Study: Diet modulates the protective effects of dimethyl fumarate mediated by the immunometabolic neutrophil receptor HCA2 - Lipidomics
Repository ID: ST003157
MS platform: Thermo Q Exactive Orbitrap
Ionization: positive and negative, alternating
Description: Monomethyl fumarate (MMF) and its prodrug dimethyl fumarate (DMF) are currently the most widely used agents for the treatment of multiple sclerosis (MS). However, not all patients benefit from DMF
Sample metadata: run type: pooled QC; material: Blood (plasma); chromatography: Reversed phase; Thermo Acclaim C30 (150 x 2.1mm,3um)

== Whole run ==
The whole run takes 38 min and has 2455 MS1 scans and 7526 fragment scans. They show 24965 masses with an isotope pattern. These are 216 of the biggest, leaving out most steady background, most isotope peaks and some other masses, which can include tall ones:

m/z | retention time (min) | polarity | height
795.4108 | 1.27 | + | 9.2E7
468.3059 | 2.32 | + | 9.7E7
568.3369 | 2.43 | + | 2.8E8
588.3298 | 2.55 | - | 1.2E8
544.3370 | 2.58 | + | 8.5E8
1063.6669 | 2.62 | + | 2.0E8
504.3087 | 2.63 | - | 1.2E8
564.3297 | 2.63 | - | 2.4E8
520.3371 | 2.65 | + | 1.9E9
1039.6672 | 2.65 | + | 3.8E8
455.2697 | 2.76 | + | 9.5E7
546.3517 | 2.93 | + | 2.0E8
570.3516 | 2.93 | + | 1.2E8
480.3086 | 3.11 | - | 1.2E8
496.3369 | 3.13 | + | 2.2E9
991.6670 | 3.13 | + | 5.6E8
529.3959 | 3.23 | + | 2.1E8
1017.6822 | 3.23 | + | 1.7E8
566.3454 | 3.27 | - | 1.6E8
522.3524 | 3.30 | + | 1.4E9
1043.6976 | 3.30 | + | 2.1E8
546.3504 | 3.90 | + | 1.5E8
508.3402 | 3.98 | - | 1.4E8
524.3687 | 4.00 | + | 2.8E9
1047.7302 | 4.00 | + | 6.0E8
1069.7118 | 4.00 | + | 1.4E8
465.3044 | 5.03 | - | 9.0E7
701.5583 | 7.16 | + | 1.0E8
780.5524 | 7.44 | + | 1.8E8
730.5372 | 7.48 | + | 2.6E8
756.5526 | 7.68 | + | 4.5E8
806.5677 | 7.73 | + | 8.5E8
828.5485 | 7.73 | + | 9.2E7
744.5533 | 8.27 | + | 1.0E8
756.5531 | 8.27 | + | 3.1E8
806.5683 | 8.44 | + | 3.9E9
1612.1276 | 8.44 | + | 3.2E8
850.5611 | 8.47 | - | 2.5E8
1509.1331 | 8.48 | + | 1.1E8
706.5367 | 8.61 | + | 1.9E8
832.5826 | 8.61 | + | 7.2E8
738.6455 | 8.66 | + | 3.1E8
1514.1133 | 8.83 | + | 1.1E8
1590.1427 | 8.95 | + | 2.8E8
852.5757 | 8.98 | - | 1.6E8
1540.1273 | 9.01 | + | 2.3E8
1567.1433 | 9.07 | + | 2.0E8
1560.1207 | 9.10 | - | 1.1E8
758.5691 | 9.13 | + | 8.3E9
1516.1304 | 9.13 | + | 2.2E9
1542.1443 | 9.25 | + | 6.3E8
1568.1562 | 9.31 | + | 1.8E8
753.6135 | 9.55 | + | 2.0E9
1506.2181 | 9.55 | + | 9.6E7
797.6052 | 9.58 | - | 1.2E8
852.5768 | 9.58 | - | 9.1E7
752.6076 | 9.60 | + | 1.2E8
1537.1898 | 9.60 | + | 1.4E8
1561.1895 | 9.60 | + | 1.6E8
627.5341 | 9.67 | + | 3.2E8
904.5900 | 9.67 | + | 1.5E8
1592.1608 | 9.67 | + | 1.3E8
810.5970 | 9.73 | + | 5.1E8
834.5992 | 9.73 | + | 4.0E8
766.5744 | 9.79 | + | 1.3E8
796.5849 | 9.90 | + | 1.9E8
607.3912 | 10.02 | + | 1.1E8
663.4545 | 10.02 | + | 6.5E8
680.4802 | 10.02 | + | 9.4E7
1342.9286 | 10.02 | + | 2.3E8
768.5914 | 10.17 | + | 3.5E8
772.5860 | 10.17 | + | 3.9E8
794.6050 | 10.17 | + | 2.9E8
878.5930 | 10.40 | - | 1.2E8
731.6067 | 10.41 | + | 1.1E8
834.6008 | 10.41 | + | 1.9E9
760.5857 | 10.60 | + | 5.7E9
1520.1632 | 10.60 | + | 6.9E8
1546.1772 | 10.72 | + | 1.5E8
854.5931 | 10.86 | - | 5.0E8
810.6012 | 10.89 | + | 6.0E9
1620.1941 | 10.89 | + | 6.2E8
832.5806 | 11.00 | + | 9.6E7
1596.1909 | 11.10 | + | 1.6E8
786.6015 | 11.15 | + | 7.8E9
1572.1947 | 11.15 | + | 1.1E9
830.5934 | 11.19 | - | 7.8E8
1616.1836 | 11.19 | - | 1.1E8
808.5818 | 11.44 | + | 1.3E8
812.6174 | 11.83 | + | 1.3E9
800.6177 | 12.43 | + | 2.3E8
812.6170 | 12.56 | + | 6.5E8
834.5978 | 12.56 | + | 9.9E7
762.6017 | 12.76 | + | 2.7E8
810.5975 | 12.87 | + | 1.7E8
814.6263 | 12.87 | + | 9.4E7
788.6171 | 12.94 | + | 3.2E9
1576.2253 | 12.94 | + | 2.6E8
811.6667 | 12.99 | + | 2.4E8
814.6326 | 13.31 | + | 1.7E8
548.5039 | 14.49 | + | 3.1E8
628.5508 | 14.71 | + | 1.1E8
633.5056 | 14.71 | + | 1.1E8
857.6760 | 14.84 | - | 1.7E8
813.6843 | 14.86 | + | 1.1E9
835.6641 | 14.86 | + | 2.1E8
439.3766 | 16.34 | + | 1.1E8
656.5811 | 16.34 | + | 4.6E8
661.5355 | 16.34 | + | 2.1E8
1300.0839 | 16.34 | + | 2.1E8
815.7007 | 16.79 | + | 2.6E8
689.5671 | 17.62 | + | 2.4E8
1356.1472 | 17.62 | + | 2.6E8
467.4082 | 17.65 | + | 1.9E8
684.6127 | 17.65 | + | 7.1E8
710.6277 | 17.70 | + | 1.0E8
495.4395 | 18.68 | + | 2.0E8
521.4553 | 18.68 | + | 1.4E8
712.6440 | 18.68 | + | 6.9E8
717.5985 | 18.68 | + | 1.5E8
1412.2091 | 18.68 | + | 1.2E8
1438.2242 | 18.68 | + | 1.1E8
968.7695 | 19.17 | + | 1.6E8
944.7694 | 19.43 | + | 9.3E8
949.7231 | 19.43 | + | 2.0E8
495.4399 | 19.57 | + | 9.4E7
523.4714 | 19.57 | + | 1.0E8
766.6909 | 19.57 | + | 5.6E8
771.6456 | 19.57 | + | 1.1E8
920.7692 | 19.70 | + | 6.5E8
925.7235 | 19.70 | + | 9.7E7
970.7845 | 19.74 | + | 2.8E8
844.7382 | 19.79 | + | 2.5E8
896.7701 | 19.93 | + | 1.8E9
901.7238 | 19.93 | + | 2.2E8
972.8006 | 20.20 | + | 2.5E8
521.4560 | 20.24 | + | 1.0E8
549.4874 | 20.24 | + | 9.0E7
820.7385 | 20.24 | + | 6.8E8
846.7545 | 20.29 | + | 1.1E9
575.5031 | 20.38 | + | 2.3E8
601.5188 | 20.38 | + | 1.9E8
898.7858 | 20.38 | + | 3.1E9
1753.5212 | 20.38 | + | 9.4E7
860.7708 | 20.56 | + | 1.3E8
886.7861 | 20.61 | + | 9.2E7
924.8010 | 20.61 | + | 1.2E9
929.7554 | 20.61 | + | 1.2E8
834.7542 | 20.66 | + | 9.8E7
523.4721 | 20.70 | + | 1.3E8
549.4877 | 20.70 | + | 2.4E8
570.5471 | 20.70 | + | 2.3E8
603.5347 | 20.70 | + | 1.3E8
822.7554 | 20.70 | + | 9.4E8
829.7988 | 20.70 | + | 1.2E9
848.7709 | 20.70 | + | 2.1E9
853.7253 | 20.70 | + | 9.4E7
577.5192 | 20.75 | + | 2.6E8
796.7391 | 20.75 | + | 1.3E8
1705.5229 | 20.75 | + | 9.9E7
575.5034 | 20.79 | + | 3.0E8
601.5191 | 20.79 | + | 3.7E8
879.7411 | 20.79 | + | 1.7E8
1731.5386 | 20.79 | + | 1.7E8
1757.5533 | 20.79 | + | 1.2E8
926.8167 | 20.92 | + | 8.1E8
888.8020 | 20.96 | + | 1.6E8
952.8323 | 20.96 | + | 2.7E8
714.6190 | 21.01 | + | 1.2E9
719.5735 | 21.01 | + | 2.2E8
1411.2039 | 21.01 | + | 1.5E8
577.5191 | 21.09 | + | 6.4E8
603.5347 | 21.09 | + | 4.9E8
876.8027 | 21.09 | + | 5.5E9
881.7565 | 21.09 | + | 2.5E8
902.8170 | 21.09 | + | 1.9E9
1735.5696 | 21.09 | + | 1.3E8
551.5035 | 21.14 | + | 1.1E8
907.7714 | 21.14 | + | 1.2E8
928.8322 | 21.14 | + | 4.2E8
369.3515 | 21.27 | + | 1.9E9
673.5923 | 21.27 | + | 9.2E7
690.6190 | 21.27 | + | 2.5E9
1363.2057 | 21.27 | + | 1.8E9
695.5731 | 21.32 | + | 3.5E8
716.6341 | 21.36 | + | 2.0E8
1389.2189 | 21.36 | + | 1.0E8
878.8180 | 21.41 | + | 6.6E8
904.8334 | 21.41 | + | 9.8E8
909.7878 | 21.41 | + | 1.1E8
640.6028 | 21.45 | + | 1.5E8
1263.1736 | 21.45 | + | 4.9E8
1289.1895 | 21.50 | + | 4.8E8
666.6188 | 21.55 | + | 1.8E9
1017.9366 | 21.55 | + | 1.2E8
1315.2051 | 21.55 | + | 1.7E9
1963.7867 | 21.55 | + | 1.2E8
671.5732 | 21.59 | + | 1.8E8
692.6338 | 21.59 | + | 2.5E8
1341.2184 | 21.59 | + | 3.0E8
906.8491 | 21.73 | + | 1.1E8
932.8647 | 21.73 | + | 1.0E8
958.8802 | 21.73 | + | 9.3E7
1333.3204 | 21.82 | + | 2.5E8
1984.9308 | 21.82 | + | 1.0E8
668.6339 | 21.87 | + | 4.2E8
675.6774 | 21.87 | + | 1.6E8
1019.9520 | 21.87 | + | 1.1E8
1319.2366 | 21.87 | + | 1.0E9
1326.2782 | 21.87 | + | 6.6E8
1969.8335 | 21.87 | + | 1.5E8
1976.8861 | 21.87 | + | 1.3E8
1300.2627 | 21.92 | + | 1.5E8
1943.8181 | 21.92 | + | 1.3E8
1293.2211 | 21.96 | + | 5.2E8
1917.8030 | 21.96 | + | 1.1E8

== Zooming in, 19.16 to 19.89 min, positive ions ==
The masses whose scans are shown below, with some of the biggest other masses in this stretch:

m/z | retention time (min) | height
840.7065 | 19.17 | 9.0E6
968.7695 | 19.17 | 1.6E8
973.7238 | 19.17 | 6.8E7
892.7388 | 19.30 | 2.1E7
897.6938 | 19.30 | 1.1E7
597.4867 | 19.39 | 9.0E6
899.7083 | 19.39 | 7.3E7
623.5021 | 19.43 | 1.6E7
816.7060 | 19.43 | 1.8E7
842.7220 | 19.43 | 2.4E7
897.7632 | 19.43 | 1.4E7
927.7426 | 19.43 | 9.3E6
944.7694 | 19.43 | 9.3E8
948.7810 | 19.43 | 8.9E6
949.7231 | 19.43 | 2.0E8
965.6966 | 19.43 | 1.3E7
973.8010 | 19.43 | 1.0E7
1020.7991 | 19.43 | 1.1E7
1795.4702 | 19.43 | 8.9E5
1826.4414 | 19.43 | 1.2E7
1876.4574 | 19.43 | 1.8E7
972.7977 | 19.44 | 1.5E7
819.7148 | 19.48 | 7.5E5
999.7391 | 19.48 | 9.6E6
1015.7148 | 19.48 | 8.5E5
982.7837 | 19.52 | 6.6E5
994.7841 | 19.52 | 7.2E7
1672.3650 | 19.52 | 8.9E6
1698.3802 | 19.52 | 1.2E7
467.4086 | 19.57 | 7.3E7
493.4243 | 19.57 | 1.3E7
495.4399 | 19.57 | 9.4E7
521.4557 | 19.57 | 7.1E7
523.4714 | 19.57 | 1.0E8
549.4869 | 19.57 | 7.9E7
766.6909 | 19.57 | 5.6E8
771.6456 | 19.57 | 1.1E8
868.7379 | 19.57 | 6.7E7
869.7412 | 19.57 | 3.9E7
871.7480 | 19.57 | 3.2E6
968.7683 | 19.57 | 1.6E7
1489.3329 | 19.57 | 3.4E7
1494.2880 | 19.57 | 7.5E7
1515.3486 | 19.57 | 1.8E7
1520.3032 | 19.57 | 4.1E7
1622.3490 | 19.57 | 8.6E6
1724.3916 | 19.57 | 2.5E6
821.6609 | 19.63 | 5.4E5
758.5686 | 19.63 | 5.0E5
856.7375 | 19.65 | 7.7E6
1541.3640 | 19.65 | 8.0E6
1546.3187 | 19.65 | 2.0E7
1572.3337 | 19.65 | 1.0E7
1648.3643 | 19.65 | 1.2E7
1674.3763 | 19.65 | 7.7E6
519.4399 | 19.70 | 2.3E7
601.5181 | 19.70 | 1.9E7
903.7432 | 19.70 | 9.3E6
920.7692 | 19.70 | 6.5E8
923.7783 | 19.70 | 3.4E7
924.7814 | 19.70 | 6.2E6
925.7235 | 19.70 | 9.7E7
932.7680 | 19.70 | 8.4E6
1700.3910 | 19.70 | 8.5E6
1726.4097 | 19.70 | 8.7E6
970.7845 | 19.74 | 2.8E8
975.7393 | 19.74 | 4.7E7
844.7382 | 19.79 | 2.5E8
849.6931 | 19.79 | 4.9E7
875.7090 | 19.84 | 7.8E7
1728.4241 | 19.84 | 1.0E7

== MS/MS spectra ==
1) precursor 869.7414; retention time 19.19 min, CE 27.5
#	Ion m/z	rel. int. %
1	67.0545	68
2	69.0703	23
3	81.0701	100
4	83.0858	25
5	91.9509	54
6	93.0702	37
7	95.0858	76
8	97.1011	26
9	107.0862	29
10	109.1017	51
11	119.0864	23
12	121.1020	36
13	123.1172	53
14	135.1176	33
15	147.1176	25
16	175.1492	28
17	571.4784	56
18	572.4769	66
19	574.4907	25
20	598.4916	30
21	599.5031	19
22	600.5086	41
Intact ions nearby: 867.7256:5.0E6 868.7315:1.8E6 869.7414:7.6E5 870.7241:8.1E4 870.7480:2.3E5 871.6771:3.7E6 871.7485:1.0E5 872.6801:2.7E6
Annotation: Best ion formula, uncertain: C55H98NO6+.

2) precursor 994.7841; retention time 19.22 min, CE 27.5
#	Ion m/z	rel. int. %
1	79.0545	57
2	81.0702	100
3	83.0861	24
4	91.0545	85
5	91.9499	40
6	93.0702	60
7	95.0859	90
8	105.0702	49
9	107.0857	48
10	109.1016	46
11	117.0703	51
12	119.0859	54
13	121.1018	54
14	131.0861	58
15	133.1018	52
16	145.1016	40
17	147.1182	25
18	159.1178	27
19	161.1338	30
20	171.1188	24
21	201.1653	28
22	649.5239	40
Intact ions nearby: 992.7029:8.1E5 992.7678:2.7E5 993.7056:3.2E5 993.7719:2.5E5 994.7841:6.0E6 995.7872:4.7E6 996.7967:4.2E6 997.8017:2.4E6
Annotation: The ion is C65H104NO6+. Estimated probability 0.97. Class: Glycerolipids.
Fragment ions:
201.1653 = C15H21+
161.1338 = C12H17+
159.1178 = C12H15+
147.1182 = C11H15+
145.1016 = C11H13+
133.1018 = C10H13+
131.0861 = C10H11+
121.1018 = C9H13+
119.0859 = C9H11+
117.0703 = C9H9+
109.1016 = C8H13+
107.0857 = C8H11+
105.0702 = C8H9+
95.0859 = C7H11+
93.0702 = C7H9+
91.0545 = C7H7+
83.0861 = C6H11+
81.0702 = C6H9+
79.0545 = C6H7+

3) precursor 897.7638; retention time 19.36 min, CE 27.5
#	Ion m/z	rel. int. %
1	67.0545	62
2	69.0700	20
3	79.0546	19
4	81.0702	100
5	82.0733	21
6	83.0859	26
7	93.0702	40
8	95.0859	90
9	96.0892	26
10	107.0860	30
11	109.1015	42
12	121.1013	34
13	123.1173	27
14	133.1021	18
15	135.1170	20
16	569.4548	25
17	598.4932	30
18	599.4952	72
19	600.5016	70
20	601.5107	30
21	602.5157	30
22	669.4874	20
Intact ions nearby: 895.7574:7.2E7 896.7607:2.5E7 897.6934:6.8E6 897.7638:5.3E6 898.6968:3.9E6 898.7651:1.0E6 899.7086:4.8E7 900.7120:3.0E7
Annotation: The ion is C56H101N2O6+. This ion alone may not settle the call. Estimated probability 0.94.
Fragment ions:
602.5157 = C38H68NO4+
601.5107 = C38H67NO4+•
600.5016 = C38H66NO4+
599.4952 = C38H65NO4+•
135.1170 = C10H15+
133.1021 = C10H13+
123.1173 = C9H15+
121.1013 = C9H13+
109.1015 = C8H13+
107.0860 = C8H11+
95.0859 = C7H11+
93.0702 = C7H9+
83.0859 = C6H11+
81.0702 = C6H9+
79.0546 = C6H7+
69.0700 = C5H9+
67.0545 = C5H7+

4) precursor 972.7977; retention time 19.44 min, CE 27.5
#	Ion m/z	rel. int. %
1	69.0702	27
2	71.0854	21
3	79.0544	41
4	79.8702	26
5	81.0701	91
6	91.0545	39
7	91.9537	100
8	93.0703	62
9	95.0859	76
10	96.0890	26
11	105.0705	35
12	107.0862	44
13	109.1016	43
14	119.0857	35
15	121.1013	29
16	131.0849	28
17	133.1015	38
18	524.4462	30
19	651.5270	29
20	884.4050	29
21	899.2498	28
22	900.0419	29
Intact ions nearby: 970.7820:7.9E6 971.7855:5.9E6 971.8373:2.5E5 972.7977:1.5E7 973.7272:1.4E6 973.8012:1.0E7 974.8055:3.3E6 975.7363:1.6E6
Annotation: Best ion formula, uncertain: C63H106NO6+. Estimated probability 0.57.
Fragment ions:
651.5270 = C42H69NO4+•
133.1015 = C10H13+
131.0849 = C10H11+
121.1013 = C9H13+
119.0857 = C9H11+
109.1016 = C8H13+
107.0862 = C8H11+
105.0705 = C8H9+
95.0859 = C7H11+
93.0703 = C7H9+
91.0545 = C7H7+
81.0701 = C6H9+
79.0544 = C6H7+
71.0854 = C5H11+
69.0702 = C5H9+

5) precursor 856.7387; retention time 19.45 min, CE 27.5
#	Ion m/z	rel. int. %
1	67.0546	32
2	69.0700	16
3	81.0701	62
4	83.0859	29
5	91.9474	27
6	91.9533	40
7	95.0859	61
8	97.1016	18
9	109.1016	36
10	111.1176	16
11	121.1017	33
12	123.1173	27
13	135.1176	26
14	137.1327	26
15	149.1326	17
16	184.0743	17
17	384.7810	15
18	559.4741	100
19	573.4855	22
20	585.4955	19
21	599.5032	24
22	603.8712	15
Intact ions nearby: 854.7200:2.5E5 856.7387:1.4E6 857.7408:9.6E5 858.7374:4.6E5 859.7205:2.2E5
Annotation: Lipid: TG 51:5 (C54H94O6, [M+NH4]+). Sum composition; the individual chains are not resolved.
Fragment ions:
599.5032 = C39H67O4+
559.4741 = C36H63O4+
149.1326 = C11H17+
137.1327 = C10H17+
135.1176 = C10H15+
123.1173 = C9H15+
121.1017 = C9H13+
111.1176 = C8H15+
109.1016 = C8H13+
97.1016 = C7H13+
95.0859 = C7H11+
83.0859 = C6H11+
81.0701 = C6H9+
69.0700 = C5H9+
67.0546 = C5H7+

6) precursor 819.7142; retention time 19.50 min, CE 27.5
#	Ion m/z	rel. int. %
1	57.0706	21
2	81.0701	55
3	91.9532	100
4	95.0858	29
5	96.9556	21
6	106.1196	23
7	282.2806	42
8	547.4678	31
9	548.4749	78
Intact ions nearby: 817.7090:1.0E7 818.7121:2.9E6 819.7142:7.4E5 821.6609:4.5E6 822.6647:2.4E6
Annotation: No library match. No confident formula. Fragments with one fitting formula: 95.0858 C7H11+, 81.0701 C6H9+, 57.0706 C4H9+.

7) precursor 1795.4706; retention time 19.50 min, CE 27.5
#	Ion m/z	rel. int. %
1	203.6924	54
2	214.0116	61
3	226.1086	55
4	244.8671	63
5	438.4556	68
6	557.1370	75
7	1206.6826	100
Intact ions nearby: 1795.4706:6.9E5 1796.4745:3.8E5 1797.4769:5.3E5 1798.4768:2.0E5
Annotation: Best ion formula, uncertain: C116H196NO12+. This ion alone may not settle the call. Some main peaks are unassigned, so the spectrum may be mixed.

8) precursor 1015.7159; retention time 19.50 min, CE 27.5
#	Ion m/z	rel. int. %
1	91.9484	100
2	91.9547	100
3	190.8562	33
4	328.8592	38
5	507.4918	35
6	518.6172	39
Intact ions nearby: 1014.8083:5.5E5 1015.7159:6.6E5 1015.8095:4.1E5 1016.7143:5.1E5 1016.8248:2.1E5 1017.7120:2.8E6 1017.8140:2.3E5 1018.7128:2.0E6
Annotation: This mass peaks at the same time as that of scan 2, and the two masses fit one molecule, C65H100O6, as [M+NH4]+ there and [M+K]+ here. That would make the ion C65H100KO6+.

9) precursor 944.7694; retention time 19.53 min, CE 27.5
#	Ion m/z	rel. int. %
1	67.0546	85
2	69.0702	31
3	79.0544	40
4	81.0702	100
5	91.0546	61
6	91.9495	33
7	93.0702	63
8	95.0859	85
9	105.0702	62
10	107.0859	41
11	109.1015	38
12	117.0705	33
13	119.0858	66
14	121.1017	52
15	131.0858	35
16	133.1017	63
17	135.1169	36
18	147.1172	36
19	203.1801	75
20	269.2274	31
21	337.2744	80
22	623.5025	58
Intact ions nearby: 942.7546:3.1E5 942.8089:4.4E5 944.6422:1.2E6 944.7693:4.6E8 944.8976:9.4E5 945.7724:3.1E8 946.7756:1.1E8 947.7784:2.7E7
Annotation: Level 3: TG 58:10 | C61H98O6 | [M+NH4]+. Only the total of carbons and double bonds is known.
Fragment ions:
623.5025 = C41H67O4+
337.2744 = C21H37O3+
269.2274 = C20H29+
203.1801 = C15H23+
147.1172 = C11H15+
135.1169 = C10H15+
133.1017 = C10H13+
131.0858 = C10H11+
121.1017 = C9H13+
119.0858 = C9H11+
117.0705 = C9H9+
109.1015 = C8H13+
107.0859 = C8H11+
105.0702 = C8H9+
95.0859 = C7H11+
93.0702 = C7H9+
91.0546 = C7H7+
81.0702 = C6H9+
79.0544 = C6H7+
69.0702 = C5H9+
67.0546 = C5H7+

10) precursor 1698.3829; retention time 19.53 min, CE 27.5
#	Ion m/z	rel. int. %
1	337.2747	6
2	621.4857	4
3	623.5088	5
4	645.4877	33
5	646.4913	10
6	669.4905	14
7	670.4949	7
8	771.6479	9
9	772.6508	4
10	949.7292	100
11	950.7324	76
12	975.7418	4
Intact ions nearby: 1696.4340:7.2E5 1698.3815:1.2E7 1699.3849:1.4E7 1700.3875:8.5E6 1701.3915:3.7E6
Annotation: Best ion formula, uncertain: C110H185O12+. This ion alone may not settle the call. Some main peaks are unassigned, so the spectrum may be mixed.

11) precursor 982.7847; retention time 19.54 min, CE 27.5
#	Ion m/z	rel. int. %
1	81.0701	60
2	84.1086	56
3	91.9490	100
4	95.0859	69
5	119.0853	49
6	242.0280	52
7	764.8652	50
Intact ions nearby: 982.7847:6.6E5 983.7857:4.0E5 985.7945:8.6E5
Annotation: Best ion formula, uncertain: C64H104NO6+. Some main peaks are unassigned, so the spectrum may be mixed.

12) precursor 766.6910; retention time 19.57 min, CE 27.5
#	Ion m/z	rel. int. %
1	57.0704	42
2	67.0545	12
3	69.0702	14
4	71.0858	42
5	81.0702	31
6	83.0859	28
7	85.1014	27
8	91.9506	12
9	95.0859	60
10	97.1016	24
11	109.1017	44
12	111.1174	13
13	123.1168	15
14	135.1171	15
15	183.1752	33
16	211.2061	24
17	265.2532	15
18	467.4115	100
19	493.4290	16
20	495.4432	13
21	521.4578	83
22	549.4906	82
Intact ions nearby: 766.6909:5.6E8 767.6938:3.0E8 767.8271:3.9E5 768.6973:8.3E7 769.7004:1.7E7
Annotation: [M+NH4]+ of TG 44:1, C47H88O6 (rule-based lipid annotation).
Fragment ions:
549.4906 = C35H65O4+
521.4578 = C33H61O4+
495.4432 = C31H59O4+
493.4290 = C31H57O4+
467.4115 = C29H55O4+
265.2532 = C18H33O+
211.2061 = C14H27O+
183.1752 = C12H23O+
135.1171 = C10H15+
123.1168 = C9H15+
111.1174 = C8H15+
109.1017 = C8H13+
97.1016 = C7H13+
95.0859 = C7H11+
85.1014 = C6H13+
83.0859 = C6H11+
81.0702 = C6H9+
71.0858 = C5H11+
69.0702 = C5H9+
67.0545 = C5H7+
57.0704 = C4H9+

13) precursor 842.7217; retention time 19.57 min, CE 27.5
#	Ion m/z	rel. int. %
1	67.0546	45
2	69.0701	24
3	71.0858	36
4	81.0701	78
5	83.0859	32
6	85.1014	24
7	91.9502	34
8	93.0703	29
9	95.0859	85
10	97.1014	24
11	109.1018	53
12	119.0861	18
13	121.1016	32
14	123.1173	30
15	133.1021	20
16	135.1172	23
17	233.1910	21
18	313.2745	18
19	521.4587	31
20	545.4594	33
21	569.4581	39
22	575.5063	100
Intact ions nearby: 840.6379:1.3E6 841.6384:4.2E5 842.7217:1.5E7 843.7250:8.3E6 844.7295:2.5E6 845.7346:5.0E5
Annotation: Level 3: TG 50:5 | C53H92O6 | [M+NH4]+. Only the total of carbons and double bonds is known.
Fragment ions:
575.5063 = C37H67O4+
569.4581 = C37H61O4+
545.4594 = C35H61O4+
521.4587 = C33H61O4+
313.2745 = C19H37O3+
233.1910 = C16H25O+
135.1172 = C10H15+
133.1021 = C10H13+
123.1173 = C9H15+
121.1016 = C9H13+
119.0861 = C9H11+
109.1018 = C8H13+
97.1014 = C7H13+
95.0859 = C7H11+
93.0703 = C7H9+
85.1014 = C6H13+
83.0859 = C6H11+
81.0701 = C6H9+
71.0858 = C5H11+
69.0701 = C5H9+
67.0546 = C5H7+

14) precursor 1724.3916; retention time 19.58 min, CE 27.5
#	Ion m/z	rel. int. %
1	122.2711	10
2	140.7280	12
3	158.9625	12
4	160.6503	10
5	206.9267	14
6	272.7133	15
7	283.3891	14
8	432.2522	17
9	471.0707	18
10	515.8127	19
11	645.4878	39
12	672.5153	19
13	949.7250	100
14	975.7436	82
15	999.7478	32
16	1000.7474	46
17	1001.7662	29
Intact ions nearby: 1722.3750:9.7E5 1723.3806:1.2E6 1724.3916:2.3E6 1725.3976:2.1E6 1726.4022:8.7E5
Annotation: Best ion formula, uncertain: C110H188NaO12+. This ion alone may not settle the call. Some main peaks are unassigned, so the spectrum may be mixed.

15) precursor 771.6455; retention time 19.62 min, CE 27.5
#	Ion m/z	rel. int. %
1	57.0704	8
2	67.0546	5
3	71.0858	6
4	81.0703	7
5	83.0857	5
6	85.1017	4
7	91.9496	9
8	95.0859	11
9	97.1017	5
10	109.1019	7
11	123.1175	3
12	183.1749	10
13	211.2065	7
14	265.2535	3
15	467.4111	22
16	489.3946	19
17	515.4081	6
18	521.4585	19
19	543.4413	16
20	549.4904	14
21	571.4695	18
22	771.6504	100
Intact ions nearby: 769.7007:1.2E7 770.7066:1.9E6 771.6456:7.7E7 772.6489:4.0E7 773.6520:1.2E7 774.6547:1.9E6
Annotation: Comes out with scan 12, and together they fit one molecule, C47H88O6, as [M+NH4]+ there and [M+Na]+ here. So this ion is probably C47H88NaO6+.
Fragment ions:
771.6504 = C47H88NaO6+ (precursor)
571.4695 = C35H64NaO4+
543.4413 = C33H60NaO4+
515.4081 = C31H56NaO4+
265.2535 = C18H33O+
211.2065 = C14H27O+
183.1749 = C12H23O+
123.1175 = C9H15+
109.1019 = C8H13+
97.1017 = C7H13+
95.0859 = C7H11+
85.1017 = C6H13+
83.0857 = C6H11+
81.0703 = C6H9+
71.0858 = C5H11+
67.0546 = C5H7+
57.0704 = C4H9+

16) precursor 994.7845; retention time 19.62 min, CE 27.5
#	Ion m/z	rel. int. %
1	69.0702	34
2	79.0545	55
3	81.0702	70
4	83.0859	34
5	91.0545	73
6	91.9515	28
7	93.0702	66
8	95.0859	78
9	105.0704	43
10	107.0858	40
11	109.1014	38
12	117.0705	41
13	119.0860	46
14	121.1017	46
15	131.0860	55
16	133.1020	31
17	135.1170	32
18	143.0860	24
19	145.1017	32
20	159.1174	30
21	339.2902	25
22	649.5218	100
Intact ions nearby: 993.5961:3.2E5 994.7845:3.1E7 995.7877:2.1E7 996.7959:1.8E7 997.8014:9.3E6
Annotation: Best ion formula, uncertain: C65H104NO6+.
Fragment ions:
649.5218 = C43H69O4+
339.2902 = C21H39O3+
159.1174 = C12H15+
145.1017 = C11H13+
143.0860 = C11H11+
135.1170 = C10H15+
133.1020 = C10H13+
131.0860 = C10H11+
121.1017 = C9H13+
119.0860 = C9H11+
117.0705 = C9H9+
109.1014 = C8H13+
107.0858 = C8H11+
105.0704 = C8H9+
95.0859 = C7H11+
93.0702 = C7H9+
91.0545 = C7H7+
83.0859 = C6H11+
81.0702 = C6H9+
79.0545 = C6H7+
69.0702 = C5H9+

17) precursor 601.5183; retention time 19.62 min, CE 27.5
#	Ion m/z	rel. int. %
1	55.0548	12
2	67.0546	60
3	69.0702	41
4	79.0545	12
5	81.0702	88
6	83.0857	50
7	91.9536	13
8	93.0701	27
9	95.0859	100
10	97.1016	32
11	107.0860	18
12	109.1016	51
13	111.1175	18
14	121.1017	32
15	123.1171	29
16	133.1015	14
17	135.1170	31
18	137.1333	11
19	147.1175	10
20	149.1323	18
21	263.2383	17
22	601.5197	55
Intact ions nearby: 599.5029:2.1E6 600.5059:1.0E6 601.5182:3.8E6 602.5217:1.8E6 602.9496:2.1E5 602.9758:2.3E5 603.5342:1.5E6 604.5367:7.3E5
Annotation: Ion C39H69O4+, likely [M+H-H2O]+ of C39H70O5; structure open. Estimated probability 0.90. Class: Glycerolipids.
Fragment ions:
601.5197 = C39H69O4+ (precursor)
263.2383 = C18H31O+
149.1323 = C11H17+
147.1175 = C11H15+
137.1333 = C10H17+
135.1170 = C10H15+
133.1015 = C10H13+
123.1171 = C9H15+
121.1017 = C9H13+
111.1175 = C8H15+
109.1016 = C8H13+
107.0860 = C8H11+
97.1016 = C7H13+
95.0859 = C7H11+
93.0701 = C7H9+
83.0857 = C6H11+
81.0702 = C6H9+
79.0545 = C6H7+
69.0702 = C5H9+
67.0546 = C5H7+
55.0548 = C4H7+

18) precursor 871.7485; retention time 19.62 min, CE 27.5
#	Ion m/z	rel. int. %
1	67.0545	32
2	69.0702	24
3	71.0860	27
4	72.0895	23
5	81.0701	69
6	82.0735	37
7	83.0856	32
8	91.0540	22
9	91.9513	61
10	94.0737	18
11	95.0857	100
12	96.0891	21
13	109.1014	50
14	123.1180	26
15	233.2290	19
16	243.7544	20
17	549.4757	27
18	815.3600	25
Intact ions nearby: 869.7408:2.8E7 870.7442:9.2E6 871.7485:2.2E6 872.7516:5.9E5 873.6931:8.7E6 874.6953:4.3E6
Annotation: Best ion formula, uncertain: C54H99N2O6+. This ion alone may not settle the call. Estimated probability 0.63.
Fragment ions:
549.4757 = C34H63NO4+•
123.1180 = C9H15+
109.1014 = C8H13+
95.0857 = C7H11+
91.0540 = C7H7+
83.0856 = C6H11+
81.0701 = C6H9+
71.0860 = C5H11+
69.0702 = C5H9+
67.0545 = C5H7+

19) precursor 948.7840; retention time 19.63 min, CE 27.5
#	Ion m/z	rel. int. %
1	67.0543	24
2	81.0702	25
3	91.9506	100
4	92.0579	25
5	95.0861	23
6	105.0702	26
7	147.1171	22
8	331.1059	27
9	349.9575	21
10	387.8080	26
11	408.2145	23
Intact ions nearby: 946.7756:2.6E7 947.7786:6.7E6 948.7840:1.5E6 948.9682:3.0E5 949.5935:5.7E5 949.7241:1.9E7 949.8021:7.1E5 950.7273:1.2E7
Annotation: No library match. No confident formula. Fragments with one fitting formula: 147.1171 C11H15+, 105.0702 C8H9+, 95.0861 C7H11+, 81.0702 C6H9+, 67.0543 C5H7+.

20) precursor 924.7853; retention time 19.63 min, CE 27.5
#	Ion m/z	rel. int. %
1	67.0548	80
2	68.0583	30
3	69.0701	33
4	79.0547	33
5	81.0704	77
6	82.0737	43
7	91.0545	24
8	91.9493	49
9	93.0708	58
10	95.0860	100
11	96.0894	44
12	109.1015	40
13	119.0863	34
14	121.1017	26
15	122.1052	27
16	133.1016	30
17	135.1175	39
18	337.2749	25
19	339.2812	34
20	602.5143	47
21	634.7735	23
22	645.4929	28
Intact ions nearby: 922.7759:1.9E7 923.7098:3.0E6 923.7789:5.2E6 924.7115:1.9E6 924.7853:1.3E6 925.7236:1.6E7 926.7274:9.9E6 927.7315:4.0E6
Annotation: Best ion formula, uncertain: C59H104NO6+. The selected precursor is its M+2 isotope peak. Estimated probability 0.53. The spectrum may be mixed.

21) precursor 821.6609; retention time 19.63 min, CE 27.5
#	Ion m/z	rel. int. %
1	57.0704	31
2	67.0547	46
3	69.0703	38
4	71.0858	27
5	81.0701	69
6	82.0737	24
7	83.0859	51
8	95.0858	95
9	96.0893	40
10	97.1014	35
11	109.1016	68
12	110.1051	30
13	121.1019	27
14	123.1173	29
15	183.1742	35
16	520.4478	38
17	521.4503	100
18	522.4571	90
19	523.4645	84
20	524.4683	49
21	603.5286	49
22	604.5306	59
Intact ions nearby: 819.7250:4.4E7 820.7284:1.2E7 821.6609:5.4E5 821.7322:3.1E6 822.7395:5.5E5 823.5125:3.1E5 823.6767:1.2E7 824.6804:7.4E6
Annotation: Best ion formula, uncertain: C51H90NaO6+. This ion alone may not settle the call. Estimated probability 0.68. The spectrum may be mixed.
Fragment ions:
183.1742 = C12H23O+
123.1173 = C9H15+
121.1019 = C9H13+
109.1016 = C8H13+
97.1014 = C7H13+
95.0858 = C7H11+
83.0859 = C6H11+
81.0701 = C6H9+
71.0858 = C5H11+
69.0703 = C5H9+
67.0547 = C5H7+
57.0704 = C4H9+

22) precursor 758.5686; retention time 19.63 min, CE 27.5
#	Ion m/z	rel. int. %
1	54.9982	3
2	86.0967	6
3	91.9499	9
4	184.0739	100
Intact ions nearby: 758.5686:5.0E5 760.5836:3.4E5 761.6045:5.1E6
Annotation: [M+H]+ of PC 34:2, C42H80NO8P. Estimated probability 0.91.
Fragment ions:
184.0739 = C5H15NO4P+
86.0967 = C5H12N+

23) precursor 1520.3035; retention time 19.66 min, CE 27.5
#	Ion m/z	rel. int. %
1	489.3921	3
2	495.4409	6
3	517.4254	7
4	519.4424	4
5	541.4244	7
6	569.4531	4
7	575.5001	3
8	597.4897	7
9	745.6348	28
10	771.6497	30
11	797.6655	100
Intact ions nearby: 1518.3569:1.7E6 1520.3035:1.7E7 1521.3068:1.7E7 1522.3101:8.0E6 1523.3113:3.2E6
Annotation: Appears at about the same time as scan 12, and together they fit one molecule, C47H88O6, as [M+NH4]+ there and [2M+Na]+ here. The ion is then C94H176NaO12+.

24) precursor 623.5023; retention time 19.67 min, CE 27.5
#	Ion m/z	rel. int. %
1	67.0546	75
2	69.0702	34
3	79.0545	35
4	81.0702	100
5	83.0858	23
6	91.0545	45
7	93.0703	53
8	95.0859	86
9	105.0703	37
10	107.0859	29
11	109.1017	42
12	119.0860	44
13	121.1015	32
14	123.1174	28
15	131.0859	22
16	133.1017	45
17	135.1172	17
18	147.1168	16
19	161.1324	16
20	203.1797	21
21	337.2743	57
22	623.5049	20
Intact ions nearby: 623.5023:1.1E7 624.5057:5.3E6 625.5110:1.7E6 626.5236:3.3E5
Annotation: Appears at about the same time as scan 9, which has this ion among its fragments, so it may be a piece broken off in the ion source. Going by this scan only: Best ion formula, uncertain: C41H67O4+.
Fragment ions:
623.5049 = C41H67O4+ (precursor)
337.2743 = C21H37O3+
203.1797 = C15H23+
161.1324 = C12H17+
147.1168 = C11H15+
135.1172 = C10H15+
133.1017 = C10H13+
131.0859 = C10H11+
123.1174 = C9H15+
121.1015 = C9H13+
119.0860 = C9H11+
109.1017 = C8H13+
107.0859 = C8H11+
105.0703 = C8H9+
95.0859 = C7H11+
93.0703 = C7H9+
91.0545 = C7H7+
83.0858 = C6H11+
81.0702 = C6H9+
79.0545 = C6H7+
69.0702 = C5H9+
67.0546 = C5H7+

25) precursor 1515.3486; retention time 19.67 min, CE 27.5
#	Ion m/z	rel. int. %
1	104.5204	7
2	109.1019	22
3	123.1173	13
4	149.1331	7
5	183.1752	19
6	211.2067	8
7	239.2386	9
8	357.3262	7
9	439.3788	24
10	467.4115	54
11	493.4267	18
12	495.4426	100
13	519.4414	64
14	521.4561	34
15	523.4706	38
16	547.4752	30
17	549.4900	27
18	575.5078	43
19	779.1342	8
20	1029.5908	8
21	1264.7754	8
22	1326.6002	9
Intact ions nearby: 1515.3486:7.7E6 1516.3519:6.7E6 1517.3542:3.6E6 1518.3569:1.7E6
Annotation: Comes out with scan 12, and together they fit one molecule, C47H88O6, as [M+NH4]+ there and [2M+NH4]+ here. That would make the ion C94H180NO12+.
Fragment ions:
519.4414 = C33H59O4+
495.4426 = C31H59O4+
493.4267 = C31H57O4+
467.4115 = C29H55O4+
439.3788 = C27H51O4+
239.2386 = C16H31O+
211.2067 = C14H27O+
183.1752 = C12H23O+
149.1331 = C11H17+
123.1173 = C9H15+
109.1019 = C8H13+

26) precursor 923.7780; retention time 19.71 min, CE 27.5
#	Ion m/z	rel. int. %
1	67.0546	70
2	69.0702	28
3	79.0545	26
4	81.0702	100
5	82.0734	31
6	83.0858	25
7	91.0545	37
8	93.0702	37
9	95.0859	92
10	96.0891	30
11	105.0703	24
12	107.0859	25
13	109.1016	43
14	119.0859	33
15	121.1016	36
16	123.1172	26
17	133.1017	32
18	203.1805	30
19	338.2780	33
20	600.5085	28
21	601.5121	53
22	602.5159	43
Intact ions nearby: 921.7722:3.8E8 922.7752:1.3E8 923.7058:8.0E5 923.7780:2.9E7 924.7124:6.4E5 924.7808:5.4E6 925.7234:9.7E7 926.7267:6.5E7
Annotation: The ion is C58H103N2O6+. This ion alone may not settle the call. Estimated probability 0.97.
Fragment ions:
602.5159 = C38H68NO4+
601.5121 = C38H67NO4+•
203.1805 = C15H23+
133.1017 = C10H13+
123.1172 = C9H15+
121.1016 = C9H13+
119.0859 = C9H11+
109.1016 = C8H13+
107.0859 = C8H11+
105.0703 = C8H9+
95.0859 = C7H11+
93.0702 = C7H9+
91.0545 = C7H7+
83.0858 = C6H11+
81.0702 = C6H9+
79.0545 = C6H7+
69.0702 = C5H9+
67.0546 = C5H7+

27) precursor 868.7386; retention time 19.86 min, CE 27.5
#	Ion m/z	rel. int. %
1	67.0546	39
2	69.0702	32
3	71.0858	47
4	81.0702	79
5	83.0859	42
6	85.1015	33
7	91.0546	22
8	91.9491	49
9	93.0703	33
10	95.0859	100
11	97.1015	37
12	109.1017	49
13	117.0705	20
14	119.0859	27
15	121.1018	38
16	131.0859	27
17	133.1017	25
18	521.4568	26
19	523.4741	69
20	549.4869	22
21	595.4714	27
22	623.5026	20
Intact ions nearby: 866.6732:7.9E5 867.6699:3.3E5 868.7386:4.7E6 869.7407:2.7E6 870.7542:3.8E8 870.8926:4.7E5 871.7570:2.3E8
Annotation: Level 3: TG 52:6 | C55H94O6 | [M+NH4]+. Sum composition; the individual chains are not resolved.
Fragment ions:
623.5026 = C41H67O4+
595.4714 = C39H63O4+
549.4869 = C35H65O4+
523.4741 = C33H63O4+
521.4568 = C33H61O4+
133.1017 = C10H13+
131.0859 = C10H11+
121.1018 = C9H13+
119.0859 = C9H11+
117.0705 = C9H9+
109.1017 = C8H13+
97.1015 = C7H13+
95.0859 = C7H11+
93.0703 = C7H9+
91.0546 = C7H7+
85.1015 = C6H13+
83.0859 = C6H11+
81.0702 = C6H9+
71.0858 = C5H11+
69.0702 = C5H9+
67.0546 = C5H7+

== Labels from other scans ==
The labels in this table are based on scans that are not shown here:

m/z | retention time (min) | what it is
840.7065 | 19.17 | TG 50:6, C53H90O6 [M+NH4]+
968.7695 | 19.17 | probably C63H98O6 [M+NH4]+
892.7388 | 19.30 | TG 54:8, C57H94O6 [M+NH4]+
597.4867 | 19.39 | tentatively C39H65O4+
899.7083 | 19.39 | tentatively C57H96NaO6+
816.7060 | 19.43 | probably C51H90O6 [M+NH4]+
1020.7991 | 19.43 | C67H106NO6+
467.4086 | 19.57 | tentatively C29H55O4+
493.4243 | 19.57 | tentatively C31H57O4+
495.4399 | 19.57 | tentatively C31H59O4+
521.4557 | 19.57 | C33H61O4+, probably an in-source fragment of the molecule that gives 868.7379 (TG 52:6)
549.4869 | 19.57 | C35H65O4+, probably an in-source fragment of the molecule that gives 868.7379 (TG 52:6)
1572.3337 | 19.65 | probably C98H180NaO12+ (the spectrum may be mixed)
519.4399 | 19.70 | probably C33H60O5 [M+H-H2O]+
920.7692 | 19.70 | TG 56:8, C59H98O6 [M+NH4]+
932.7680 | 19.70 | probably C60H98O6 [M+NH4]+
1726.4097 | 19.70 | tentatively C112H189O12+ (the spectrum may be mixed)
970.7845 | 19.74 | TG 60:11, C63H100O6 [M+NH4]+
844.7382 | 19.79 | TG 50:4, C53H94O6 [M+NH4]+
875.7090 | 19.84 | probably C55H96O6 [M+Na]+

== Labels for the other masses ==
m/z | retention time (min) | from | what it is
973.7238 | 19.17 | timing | probably [M+Na]+ of the molecule that gives 968.7695 (C63H98O6)
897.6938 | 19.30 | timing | probably [M+Na]+ of the molecule that gives 892.7388 (TG 54:8)
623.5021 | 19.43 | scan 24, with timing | C41H67O4+, probably an in-source fragment of the molecule that gives 944.7694 (TG 58:10)
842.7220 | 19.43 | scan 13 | TG 50:5, C53H92O6 [M+NH4]+
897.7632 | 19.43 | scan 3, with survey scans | probably an isotope peak of 894.7536, and not the ion that its scan alone suggests
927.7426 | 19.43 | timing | probably [M+H]+ of the molecule that gives 944.7694 (TG 58:10)
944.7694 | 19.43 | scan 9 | TG 58:10, C61H98O6 [M+NH4]+
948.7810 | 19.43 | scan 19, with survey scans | probably an isotope peak of 944.7694
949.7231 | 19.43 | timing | probably [M+Na]+ of the molecule that gives 944.7694 (TG 58:10)
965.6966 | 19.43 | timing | probably [M+K]+ of the molecule that gives 944.7694 (TG 58:10)
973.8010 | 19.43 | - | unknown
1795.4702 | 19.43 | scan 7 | tentatively C116H196NO12+ (the spectrum may be mixed)
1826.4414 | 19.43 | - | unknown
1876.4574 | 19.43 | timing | probably [2M+Na]+ of the molecule that gives 944.7694 (TG 58:10)
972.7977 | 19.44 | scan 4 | tentatively C63H106NO6+
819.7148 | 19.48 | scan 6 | unknown
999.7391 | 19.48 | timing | probably [M+Na]+ of the molecule that gives 994.7841 (C65H100O6)
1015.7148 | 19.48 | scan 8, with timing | probably [M+K]+ of the molecule that gives 994.7841 (C65H100O6)
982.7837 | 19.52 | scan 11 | tentatively C64H104NO6+ (the spectrum may be mixed)
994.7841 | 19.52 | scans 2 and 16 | C65H104NO6+, which with 999.7391 and 1015.7148 fits [M+NH4]+ of C65H100O6
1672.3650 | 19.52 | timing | probably [2M+Na]+ of the molecule that gives 842.7220 (TG 50:5)
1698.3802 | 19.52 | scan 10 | tentatively C110H185O12+ (the spectrum may be mixed)
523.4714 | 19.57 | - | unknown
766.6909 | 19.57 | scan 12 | TG 44:1, C47H88O6 [M+NH4]+
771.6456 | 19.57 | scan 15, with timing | probably [M+Na]+ of the molecule that gives 766.6909 (TG 44:1)
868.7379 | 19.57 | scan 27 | TG 52:6, C55H94O6 [M+NH4]+
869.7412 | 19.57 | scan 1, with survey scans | probably an isotope peak of 868.7379
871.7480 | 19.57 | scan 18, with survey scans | probably an isotope peak of 868.7379, and not the ion that its scan alone suggests
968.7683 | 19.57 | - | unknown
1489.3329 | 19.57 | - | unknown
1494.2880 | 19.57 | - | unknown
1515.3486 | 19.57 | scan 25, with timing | probably [2M+NH4]+ of the molecule that gives 766.6909 (TG 44:1)
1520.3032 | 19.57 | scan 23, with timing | probably [2M+Na]+ of the molecule that gives 766.6909 (TG 44:1)
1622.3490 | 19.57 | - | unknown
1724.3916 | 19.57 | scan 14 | tentatively C110H188NaO12+ (the spectrum may be mixed)
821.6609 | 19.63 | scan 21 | tentatively C51H90NaO6+ (the spectrum may be mixed)
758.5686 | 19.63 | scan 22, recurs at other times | PC 34:2, C42H80NO8P [M+H]+ (perhaps background, or a peak's tail)
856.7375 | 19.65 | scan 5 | TG 51:5, C54H94O6 [M+NH4]+
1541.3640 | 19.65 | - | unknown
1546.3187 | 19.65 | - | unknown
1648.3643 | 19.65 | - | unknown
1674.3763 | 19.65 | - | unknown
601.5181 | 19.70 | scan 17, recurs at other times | probably C39H70O5 [M+H-H2O]+ (perhaps background, or a peak's tail)
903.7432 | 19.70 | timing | probably [M+H]+ of the molecule that gives 920.7692 (TG 56:8)
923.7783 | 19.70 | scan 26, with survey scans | probably an isotope peak of 920.7692, and not the ion that its scan alone suggests
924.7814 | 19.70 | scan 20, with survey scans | probably an isotope peak of 920.7692
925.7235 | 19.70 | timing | probably [M+Na]+ of the molecule that gives 920.7692 (TG 56:8)
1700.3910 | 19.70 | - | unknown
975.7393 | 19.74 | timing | probably [M+Na]+ of the molecule that gives 970.7845 (TG 60:11)
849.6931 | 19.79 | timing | probably [M+Na]+ of the molecule that gives 844.7382 (TG 50:4)
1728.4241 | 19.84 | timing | probably [2M+Na]+ of the molecule that gives 875.7090 (C55H96O6)

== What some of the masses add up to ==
- At 19.17 min, 2 masses probably come from one molecule, C63H98O6: 968.7695 [M+NH4]+ and 973.7238 [M+Na]+.
- At 19.30 min, 2 masses probably come from one molecule, TG 54:8 (C57H94O6): 892.7388 [M+NH4]+ and 897.6938 [M+Na]+.
- At 19.43 min, 6 masses probably come from one molecule, TG 58:10 (C61H98O6): 944.7694 [M+NH4]+, 927.7426 [M+H]+, 949.7231 [M+Na]+, 965.6966 [M+K]+, 1876.4574 [2M+Na]+ and 623.5021 fragment.
- At 19.43 min, 2 masses probably come from one molecule, TG 50:5 (C53H92O6): 842.7220 [M+NH4]+ and 1672.3650 [2M+Na]+.
- At 19.52 min, 3 masses probably come from one molecule, C65H100O6: 994.7841 [M+NH4]+, 999.7391 [M+Na]+ and 1015.7148 [M+K]+.
- At 19.57 min, 4 masses probably come from one molecule, TG 44:1 (C47H88O6): 766.6909 [M+NH4]+, 771.6456 [M+Na]+, 1520.3032 [2M+Na]+ and 1515.3486 [2M+NH4]+.
- At 19.57 min, 3 masses probably come from one molecule, TG 52:6 (C55H94O6): 868.7379 [M+NH4]+, 521.4557 fragment and 549.4869 fragment.
- At 19.70 min, 3 masses probably come from one molecule, TG 56:8 (C59H98O6): 920.7692 [M+NH4]+, 903.7432 [M+H]+ and 925.7235 [M+Na]+.
- At 19.74 min, 2 masses probably come from one molecule, TG 60:11 (C63H100O6): 970.7845 [M+NH4]+ and 975.7393 [M+Na]+.
- At 19.79 min, 2 masses probably come from one molecule, TG 50:4 (C53H94O6): 844.7382 [M+NH4]+ and 849.6931 [M+Na]+.
- At 19.84 min, 2 masses probably come from one molecule, C55H96O6: 875.7090 [M+Na]+ and 1728.4241 [2M+Na]+.